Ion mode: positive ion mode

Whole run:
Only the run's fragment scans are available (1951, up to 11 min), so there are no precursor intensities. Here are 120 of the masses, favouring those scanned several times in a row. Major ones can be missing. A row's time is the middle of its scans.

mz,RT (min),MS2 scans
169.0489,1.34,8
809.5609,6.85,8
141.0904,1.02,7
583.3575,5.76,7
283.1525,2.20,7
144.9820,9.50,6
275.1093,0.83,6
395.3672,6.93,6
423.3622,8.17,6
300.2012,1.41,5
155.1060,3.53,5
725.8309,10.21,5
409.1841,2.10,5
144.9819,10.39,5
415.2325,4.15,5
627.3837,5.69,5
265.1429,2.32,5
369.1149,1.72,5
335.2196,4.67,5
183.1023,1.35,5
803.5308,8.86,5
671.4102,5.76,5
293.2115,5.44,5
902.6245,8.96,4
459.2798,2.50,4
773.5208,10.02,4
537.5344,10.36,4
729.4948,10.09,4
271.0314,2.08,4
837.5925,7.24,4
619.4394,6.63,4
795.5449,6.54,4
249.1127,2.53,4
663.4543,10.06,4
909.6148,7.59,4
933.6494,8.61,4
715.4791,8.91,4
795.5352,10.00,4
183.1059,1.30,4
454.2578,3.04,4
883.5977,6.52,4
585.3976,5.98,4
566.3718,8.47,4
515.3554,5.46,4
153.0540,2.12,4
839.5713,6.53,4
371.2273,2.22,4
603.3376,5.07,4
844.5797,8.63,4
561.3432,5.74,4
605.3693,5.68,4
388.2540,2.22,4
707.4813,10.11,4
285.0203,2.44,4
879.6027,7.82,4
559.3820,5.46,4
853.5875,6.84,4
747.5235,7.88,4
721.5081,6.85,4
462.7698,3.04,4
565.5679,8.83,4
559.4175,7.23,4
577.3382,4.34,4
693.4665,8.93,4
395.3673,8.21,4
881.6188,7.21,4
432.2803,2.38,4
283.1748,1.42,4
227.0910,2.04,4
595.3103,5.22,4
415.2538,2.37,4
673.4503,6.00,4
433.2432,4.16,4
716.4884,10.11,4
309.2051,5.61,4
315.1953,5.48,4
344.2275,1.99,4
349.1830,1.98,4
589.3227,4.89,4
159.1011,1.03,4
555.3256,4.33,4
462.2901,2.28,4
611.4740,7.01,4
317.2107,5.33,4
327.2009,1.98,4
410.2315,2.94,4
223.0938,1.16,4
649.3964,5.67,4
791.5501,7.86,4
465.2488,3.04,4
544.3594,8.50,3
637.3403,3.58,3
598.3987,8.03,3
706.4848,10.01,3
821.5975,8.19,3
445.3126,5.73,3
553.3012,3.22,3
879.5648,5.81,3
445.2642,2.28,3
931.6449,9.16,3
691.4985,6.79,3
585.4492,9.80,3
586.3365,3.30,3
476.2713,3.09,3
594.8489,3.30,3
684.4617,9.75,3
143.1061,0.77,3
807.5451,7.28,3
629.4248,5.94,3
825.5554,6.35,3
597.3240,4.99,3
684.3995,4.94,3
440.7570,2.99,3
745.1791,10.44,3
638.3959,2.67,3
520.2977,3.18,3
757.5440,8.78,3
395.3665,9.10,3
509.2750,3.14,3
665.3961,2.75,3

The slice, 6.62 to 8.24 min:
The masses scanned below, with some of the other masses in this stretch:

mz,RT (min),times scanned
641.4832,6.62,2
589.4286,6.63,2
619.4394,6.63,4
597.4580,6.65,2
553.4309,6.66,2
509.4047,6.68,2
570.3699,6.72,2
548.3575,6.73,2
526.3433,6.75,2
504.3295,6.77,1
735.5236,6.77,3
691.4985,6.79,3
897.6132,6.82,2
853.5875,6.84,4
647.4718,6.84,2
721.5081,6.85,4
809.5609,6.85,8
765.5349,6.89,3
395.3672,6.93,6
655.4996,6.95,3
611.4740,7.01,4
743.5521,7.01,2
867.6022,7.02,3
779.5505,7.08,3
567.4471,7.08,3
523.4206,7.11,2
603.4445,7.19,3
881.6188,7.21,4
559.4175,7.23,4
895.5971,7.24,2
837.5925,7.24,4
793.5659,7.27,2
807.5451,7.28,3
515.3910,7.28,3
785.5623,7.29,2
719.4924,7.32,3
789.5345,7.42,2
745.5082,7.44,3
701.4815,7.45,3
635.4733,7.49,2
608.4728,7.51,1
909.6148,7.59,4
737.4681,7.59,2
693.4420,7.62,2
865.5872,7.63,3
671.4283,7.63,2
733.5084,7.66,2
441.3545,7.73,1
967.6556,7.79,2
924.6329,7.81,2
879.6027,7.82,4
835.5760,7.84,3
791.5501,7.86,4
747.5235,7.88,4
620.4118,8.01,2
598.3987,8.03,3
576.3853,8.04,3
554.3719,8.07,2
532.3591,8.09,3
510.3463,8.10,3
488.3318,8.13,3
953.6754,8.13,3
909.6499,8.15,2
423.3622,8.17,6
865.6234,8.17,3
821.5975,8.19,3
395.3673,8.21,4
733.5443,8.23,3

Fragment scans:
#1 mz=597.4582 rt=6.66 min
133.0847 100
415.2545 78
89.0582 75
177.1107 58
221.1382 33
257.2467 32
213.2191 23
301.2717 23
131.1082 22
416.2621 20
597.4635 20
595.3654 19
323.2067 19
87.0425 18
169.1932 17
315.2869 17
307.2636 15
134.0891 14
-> Likely formula C31H64O10 ([M+H]+, ion C31H65O10+).

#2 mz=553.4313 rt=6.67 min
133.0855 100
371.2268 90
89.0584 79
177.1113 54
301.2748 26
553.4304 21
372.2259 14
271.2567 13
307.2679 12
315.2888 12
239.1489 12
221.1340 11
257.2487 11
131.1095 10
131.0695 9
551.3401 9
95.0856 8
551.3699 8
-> Likely formula C29H60O9 ([M+H]+, ion C29H61O9+). This scan alone may not settle the call. Confidence 0.70.
Peaks: 89.0584 = C4H9O2+; 95.0856 = C7H11+; 131.0695 = C6H11O3+; 133.0855 = C6H13O3+; 177.1113 = C8H17O4+; 239.1489 = C10H23O6+; 315.2888 = C19H39O3+; 371.2268 = C16H35O9+; 553.4304 = precursor

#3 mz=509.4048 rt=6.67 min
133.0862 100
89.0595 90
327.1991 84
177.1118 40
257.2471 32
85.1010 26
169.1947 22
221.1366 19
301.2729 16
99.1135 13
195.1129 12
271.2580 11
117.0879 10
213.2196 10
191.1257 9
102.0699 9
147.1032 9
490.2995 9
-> Likely formula C27H56O8 ([M+H]+, ion C27H57O8+). Confidence 0.82.
Structure candidates for C27H56O8 [M+H]+, most likely first: CCCCCCCCCCCCCOCCOCCOCCOCCOCCOCCOCCO: 36%; CCCCC(CCCC)(CCCC)OCCOCCOCCOCCOCCOCCOCCO: 3%; CCCCCCCC(CCCCC)OCCOCCOCCOCCOCCOCCOCCO: 3%; not listed: 58%
Peaks: 85.1010 = C6H13+; 169.1947 = C12H25+; 213.2196 = C14H29O+; 257.2471 = C16H33O2+; 301.2729 = C18H37O3+; 327.1991 = C14H31O8+

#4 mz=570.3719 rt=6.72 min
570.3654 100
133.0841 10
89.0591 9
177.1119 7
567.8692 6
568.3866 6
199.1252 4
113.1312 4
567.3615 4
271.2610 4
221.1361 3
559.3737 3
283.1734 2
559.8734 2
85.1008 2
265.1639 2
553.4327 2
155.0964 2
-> Fragments with one fitting formula: 89.0591 C4H9O2+, 85.1008 C6H13+.

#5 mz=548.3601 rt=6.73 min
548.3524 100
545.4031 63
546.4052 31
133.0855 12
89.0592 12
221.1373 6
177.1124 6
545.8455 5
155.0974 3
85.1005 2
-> Fragments with one fitting formula: 133.0855 C6H13O3+, 89.0592 C4H9O2+.

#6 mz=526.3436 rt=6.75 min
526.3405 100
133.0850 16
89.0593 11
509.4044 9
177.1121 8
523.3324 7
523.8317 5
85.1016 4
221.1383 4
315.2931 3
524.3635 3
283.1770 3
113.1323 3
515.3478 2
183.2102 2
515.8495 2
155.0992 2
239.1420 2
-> Fragments with one fitting formula: 113.1323 C8H17+, 89.0593 C4H9O2+.

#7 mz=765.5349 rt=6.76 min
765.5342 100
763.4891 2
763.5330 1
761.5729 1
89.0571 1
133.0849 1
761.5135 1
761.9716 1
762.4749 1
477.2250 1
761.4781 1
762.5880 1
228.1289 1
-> Best ion formula, uncertain: C38H78NaO13+. Another ion of the same compound would help confirm this.

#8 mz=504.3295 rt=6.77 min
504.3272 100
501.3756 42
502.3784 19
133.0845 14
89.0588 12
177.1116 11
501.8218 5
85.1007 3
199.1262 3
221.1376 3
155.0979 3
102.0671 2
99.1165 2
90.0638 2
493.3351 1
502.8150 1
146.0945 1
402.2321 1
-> Fragments with one fitting formula: 89.0588 C4H9O2+, 85.1007 C6H13+.

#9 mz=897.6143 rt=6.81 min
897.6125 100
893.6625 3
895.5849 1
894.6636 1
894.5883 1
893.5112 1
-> Best ion formula, uncertain: C44H90NaO16+. Another ion of the same compound would help confirm this.

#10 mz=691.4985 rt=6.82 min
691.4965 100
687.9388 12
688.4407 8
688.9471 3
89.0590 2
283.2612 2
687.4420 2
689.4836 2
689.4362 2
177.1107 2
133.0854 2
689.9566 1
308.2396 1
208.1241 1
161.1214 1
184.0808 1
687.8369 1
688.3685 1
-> Fragments with one fitting formula: 133.0854 C6H13O3+, 89.0590 C4H9O2+.

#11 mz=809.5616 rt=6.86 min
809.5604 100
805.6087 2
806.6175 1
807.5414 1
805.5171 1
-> Best ion formula, uncertain: C40H82NaO14+. Another ion of the same compound would help confirm this.

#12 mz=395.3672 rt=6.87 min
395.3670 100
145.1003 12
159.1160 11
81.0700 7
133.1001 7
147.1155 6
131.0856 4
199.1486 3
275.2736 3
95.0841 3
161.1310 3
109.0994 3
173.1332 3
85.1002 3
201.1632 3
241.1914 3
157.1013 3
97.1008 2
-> Best ion formula, uncertain: C29H47+. Confidence 0.88. Class: Steroids and steroid derivatives.
Structure candidates, most likely first: Ikshusterol, CCC(CCC(C)C1CCC2C3C(O)C=C4CC(O)CCC4(C)C3CCC12C)C(C)C as [M+H-2H2O]+: 19%; Stigmast-4-ene-3,6-diol, CCC(CCC(C)C1CCC2C3CC(O)C4=CC(O)CCC4(C)C3CCC12C)C(C)C as [M+H-2H2O]+: 4%; CCC(CCC(C)C1CCC2C3C=CC4=CC=CCC4(C)C3CCC12C)C(C)C as [M+H]+: 4%; not listed: 73%
Peaks: 81.0700 = C6H9+; 85.1002 = C6H13+; 95.0841 = C7H11+; 97.1008 = C7H13+; 131.0856 = C10H11+; 133.1001 = C10H13+; 145.1003 = C11H13+; 147.1155 = C11H15+; 157.1013 = C12H13+; 159.1160 = C12H15+; 161.1310 = C12H17+; 201.1632 = C15H21+; 395.3670 = precursor

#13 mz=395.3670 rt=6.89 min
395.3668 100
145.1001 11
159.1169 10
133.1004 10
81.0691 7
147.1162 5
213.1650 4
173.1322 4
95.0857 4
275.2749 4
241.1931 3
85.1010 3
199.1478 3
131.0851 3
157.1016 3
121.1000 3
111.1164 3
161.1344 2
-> Best ion formula, uncertain: C29H47+. Confidence 0.88.
Structure candidates, most likely first: Ikshusterol, CCC(CCC(C)C1CCC2C3C(O)C=C4CC(O)CCC4(C)C3CCC12C)C(C)C as [M+H-2H2O]+: 19%; Stigmast-4-ene-3,6-diol, CCC(CCC(C)C1CCC2C3CC(O)C4=CC(O)CCC4(C)C3CCC12C)C(C)C as [M+H-2H2O]+: 4%; CCC(CCC(C)C1CCC2C3C=CC4=CC=CCC4(C)C3CCC12C)C(C)C as [M+H]+: 4%; not listed: 73%
Peaks: 81.0691 = C6H9+; 85.1010 = C6H13+; 95.0857 = C7H11+; 111.1164 = C8H15+; 121.1000 = C9H13+; 131.0851 = C10H11+; 133.1004 = C10H13+; 145.1001 = C11H13+; 147.1162 = C11H15+; 159.1169 = C12H15+; 173.1322 = C13H17+; 199.1478 = C15H19+; 241.1931 = C18H25+; 395.3668 = precursor

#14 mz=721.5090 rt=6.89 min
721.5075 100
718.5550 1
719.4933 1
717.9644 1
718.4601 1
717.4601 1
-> Best ion formula, uncertain: C36H74NaO12+. Another ion of the same compound would help confirm this.

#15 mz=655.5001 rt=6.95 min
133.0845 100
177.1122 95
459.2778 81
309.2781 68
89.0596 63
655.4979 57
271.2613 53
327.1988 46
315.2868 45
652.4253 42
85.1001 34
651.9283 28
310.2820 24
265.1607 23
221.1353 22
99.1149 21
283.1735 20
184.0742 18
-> Likely formula C34H70O11 ([M+H]+, ion C34H71O11+). Confidence 0.78.
Peaks: 85.1001 = C6H13+; 89.0596 = C4H9O2+; 133.0845 = C6H13O3+; 177.1122 = C8H17O4+; 271.2613 = C17H35O2+; 283.1735 = C12H27O7+; 309.2781 = C20H37O2+; 315.2868 = C19H39O3+; 327.1988 = C14H31O8+; 459.2778 = C20H43O11+; 655.4979 = precursor

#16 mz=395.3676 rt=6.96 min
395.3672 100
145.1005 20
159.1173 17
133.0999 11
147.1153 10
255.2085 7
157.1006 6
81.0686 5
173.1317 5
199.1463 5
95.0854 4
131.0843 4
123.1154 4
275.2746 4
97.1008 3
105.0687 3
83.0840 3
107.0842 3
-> Best ion formula, uncertain: C29H47+. Confidence 0.88. Class: Steroids and steroid derivatives.
Structure candidates, most likely first: Ikshusterol, CCC(CCC(C)C1CCC2C3C(O)C=C4CC(O)CCC4(C)C3CCC12C)C(C)C as [M+H-2H2O]+: 19%; Stigmast-4-ene-3,6-diol, CCC(CCC(C)C1CCC2C3CC(O)C4=CC(O)CCC4(C)C3CCC12C)C(C)C as [M+H-2H2O]+: 4%; CCC(CCC(C)C1CCC2C3C=CC4=CC=CCC4(C)C3CCC12C)C(C)C as [M+H]+: 4%; not listed: 73%
Peaks: 81.0686 = C6H9+; 95.0854 = C7H11+; 97.1008 = C7H13+; 105.0687 = C8H9+; 107.0842 = C8H11+; 123.1154 = C9H15+; 131.0843 = C10H11+; 133.0999 = C10H13+; 145.1005 = C11H13+; 147.1153 = C11H15+; 157.1006 = C12H13+; 173.1317 = C13H17+; 199.1463 = C15H19+; 255.2085 = C19H27+; 395.3672 = precursor

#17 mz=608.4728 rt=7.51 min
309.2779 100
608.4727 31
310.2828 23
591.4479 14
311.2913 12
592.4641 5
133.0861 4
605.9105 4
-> Best ion formula, uncertain: C32H66NO9+. Another ion of the same compound would help confirm this. Confidence 0.77.
Peaks: 309.2779 = C20H37O2+; 608.4727 = precursor

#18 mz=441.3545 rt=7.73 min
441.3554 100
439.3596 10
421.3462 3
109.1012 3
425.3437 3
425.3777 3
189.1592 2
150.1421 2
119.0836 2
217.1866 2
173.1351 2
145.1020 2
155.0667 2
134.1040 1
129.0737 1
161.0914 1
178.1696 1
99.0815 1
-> Mass differences fit HF to 421.3462. Fragments with one fitting formula: 161.0914 C6H13N2O3+, 109.1012 C8H13+.

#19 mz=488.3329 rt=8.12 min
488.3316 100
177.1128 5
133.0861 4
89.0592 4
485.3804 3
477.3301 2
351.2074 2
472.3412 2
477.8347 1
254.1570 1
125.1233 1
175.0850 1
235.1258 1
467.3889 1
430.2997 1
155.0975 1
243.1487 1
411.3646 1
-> Fragments with one fitting formula: 89.0592 C4H9O2+.

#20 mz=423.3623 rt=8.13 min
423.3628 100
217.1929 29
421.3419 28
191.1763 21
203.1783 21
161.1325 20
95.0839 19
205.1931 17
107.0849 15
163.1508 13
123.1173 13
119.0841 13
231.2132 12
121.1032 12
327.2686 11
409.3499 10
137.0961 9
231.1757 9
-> Fragments with one fitting formula: 137.0961 C9H13O+, 107.0849 C8H11+.

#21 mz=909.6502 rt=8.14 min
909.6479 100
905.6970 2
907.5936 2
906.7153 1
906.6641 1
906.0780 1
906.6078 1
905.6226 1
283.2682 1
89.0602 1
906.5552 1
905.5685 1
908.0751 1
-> Best ion formula, uncertain: C46H94NaO15+. Another ion of the same compound would help confirm this.

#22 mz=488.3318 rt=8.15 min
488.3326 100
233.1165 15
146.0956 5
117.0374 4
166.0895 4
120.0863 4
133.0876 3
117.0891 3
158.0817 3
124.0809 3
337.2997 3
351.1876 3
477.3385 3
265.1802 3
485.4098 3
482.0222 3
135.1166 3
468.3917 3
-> Fragments with one fitting formula: 146.0956 C10H12N+, 135.1166 C10H15+.

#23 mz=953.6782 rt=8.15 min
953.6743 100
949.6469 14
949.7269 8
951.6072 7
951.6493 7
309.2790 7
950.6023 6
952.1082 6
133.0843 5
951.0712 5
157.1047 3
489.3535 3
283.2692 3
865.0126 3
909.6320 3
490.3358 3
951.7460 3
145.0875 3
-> Best ion formula, uncertain: C48H98NaO16+. Another ion of the same compound would help confirm this.

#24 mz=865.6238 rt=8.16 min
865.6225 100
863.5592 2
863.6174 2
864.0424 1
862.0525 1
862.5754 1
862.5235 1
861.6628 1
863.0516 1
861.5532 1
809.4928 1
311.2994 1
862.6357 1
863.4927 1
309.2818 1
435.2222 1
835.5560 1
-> Best ion formula, uncertain: C44H90NaO14+. Another ion of the same compound would help confirm this.

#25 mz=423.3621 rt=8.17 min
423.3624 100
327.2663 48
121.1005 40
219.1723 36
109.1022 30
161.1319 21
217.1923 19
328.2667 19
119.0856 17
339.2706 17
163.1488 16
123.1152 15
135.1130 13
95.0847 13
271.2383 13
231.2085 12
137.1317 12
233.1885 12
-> Composition C30H47O+; not identified further.

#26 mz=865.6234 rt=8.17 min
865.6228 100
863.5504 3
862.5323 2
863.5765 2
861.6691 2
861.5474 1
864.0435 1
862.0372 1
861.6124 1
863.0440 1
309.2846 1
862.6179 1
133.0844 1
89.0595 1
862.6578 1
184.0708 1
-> Best ion formula, uncertain: C44H90NaO14+. Another ion of the same compound would help confirm this.

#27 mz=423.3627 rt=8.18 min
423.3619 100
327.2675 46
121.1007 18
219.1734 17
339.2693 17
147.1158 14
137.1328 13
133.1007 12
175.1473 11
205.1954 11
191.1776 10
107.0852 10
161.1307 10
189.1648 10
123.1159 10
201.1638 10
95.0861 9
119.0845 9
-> Likely formula C30H46O ([M+H]+, ion C30H47O+). Confidence 0.82.
Peaks: 107.0852 = C8H11+; 119.0845 = C9H11+; 121.1007 = C9H13+; 123.1159 = C9H15+; 133.1007 = C10H13+; 147.1158 = C11H15+; 161.1307 = C12H17+; 175.1473 = C13H19+; 191.1776 = C14H23+; 219.1734 = C15H23O+; 327.2675 = C23H35O+; 423.3619 = precursor

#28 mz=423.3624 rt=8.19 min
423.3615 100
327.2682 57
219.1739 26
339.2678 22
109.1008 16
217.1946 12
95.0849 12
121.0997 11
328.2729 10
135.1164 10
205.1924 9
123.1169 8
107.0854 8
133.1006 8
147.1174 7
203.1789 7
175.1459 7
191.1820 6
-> Likely formula C30H46O ([M+H]+, ion C30H47O+). Confidence 0.84.
Peaks: 95.0849 = C7H11+; 107.0854 = C8H11+; 109.1008 = C8H13+; 121.0997 = C9H13+; 123.1169 = C9H15+; 133.1006 = C10H13+; 135.1164 = C10H15+; 203.1789 = C15H23+; 217.1946 = C16H25+; 219.1739 = C15H23O+; 339.2678 = C24H35O+; 423.3615 = precursor

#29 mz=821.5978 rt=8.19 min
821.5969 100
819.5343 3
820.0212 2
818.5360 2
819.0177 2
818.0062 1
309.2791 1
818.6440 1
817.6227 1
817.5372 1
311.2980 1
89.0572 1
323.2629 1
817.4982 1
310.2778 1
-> Best ion formula, uncertain: C42H86NaO13+. Another ion of the same compound would help confirm this.

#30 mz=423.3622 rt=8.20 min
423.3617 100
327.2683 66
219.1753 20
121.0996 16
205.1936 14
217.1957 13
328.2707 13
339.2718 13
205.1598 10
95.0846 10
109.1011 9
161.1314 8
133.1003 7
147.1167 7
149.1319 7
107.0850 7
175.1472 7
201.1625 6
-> Likely formula C30H46O ([M+H]+, ion C30H47O+).

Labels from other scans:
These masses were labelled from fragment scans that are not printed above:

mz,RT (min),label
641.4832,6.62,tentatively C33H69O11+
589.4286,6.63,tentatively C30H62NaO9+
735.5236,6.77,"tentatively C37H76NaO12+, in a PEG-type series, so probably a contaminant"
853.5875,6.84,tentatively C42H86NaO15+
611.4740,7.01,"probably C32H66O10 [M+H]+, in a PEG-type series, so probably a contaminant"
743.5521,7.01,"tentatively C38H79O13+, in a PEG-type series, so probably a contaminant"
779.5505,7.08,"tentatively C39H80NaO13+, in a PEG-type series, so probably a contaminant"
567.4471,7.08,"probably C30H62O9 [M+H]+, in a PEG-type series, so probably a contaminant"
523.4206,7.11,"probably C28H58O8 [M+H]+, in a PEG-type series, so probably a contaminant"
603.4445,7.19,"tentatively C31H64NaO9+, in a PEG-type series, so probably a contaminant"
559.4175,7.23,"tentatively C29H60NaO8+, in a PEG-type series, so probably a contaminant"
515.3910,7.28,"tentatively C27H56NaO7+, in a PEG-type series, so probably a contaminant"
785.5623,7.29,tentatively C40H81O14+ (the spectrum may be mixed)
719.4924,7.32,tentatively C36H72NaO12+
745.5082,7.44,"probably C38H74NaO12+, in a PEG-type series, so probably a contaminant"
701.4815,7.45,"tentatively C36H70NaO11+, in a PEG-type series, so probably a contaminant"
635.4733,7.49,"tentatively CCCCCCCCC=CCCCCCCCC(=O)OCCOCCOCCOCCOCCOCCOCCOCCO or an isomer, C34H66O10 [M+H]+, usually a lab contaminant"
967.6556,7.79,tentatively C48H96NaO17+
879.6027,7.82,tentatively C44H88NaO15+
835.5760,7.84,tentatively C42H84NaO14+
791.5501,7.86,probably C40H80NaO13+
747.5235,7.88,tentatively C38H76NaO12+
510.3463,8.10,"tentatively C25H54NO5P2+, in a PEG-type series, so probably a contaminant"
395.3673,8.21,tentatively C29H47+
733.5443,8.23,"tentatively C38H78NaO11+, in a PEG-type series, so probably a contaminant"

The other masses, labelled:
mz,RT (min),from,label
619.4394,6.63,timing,probably [M+Na]+ of the molecule that gives 597.4580 (C31H64O10)
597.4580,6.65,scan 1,probably C31H64O10 [M+H]+
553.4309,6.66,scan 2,probably C29H60O9 [M+H]+
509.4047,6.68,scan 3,probably C27H56O8 [M+H]+
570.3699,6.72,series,"likely an ethoxylated polymer, in a series 44.026 Da apart in neutral mass"
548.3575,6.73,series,"likely an ethoxylated polymer, in a series 44.026 Da apart in neutral mass"
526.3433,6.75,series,"likely an ethoxylated polymer, in a series 44.026 Da apart in neutral mass"
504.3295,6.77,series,"likely an ethoxylated polymer, in a series 44.026 Da apart in neutral mass"
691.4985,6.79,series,"likely an ethoxylated polymer, in a series 44.026 Da apart in neutral mass"
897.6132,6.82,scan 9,tentatively C44H90NaO16+
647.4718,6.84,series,"likely an ethoxylated polymer, in a series 44.026 Da apart in neutral mass"
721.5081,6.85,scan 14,tentatively C36H74NaO12+
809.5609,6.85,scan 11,tentatively C40H82NaO14+
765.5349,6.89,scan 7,tentatively C38H78NaO13+
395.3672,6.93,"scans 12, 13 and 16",tentatively C29H47+
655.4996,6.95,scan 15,"probably C34H70O11 [M+H]+, in a PEG-type series, so probably a contaminant"
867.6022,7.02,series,"likely an ethoxylated polymer, in a series 44.026 Da apart in neutral mass"
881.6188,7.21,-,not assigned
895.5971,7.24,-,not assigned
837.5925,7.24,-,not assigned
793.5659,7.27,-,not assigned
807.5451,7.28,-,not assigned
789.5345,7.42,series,"likely an ethoxylated polymer, in a series 44.026 Da apart in neutral mass"
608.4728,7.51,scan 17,tentatively C32H66NO9+
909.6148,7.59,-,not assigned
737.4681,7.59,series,"likely an ethoxylated polymer, in a series 44.026 Da apart in neutral mass"
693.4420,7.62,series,"likely an ethoxylated polymer, in a series 44.026 Da apart in neutral mass"
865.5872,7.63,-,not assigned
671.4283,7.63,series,"likely an ethoxylated polymer, in a series 44.026 Da apart in neutral mass"
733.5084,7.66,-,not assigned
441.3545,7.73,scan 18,not assigned
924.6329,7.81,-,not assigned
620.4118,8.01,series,"likely an ethoxylated polymer, in a series 44.026 Da apart in neutral mass"
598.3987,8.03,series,"likely an ethoxylated polymer, in a series 44.026 Da apart in neutral mass"
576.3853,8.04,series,"likely an ethoxylated polymer, in a series 44.026 Da apart in neutral mass"
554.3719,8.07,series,"likely an ethoxylated polymer, in a series 44.026 Da apart in neutral mass"
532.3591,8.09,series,"likely an ethoxylated polymer, in a series 44.026 Da apart in neutral mass"
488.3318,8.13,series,"likely an ethoxylated polymer, in a series 44.026 Da apart in neutral mass"
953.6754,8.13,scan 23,"tentatively C48H98NaO16+, in a PEG-type series, so probably a contaminant"
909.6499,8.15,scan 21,"tentatively C46H94NaO15+, in a PEG-type series, so probably a contaminant"
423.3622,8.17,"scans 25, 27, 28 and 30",probably C30H46O [M+H]+
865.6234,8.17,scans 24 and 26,"tentatively C44H90NaO14+, in a PEG-type series, so probably a contaminant"
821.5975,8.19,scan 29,"tentatively C42H86NaO13+, in a PEG-type series, so probably a contaminant"

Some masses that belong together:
- At 6.65 min, 2 masses probably come from one molecule, C31H64O10: 597.4580 [M+H]+ and 619.4394 [M+Na]+.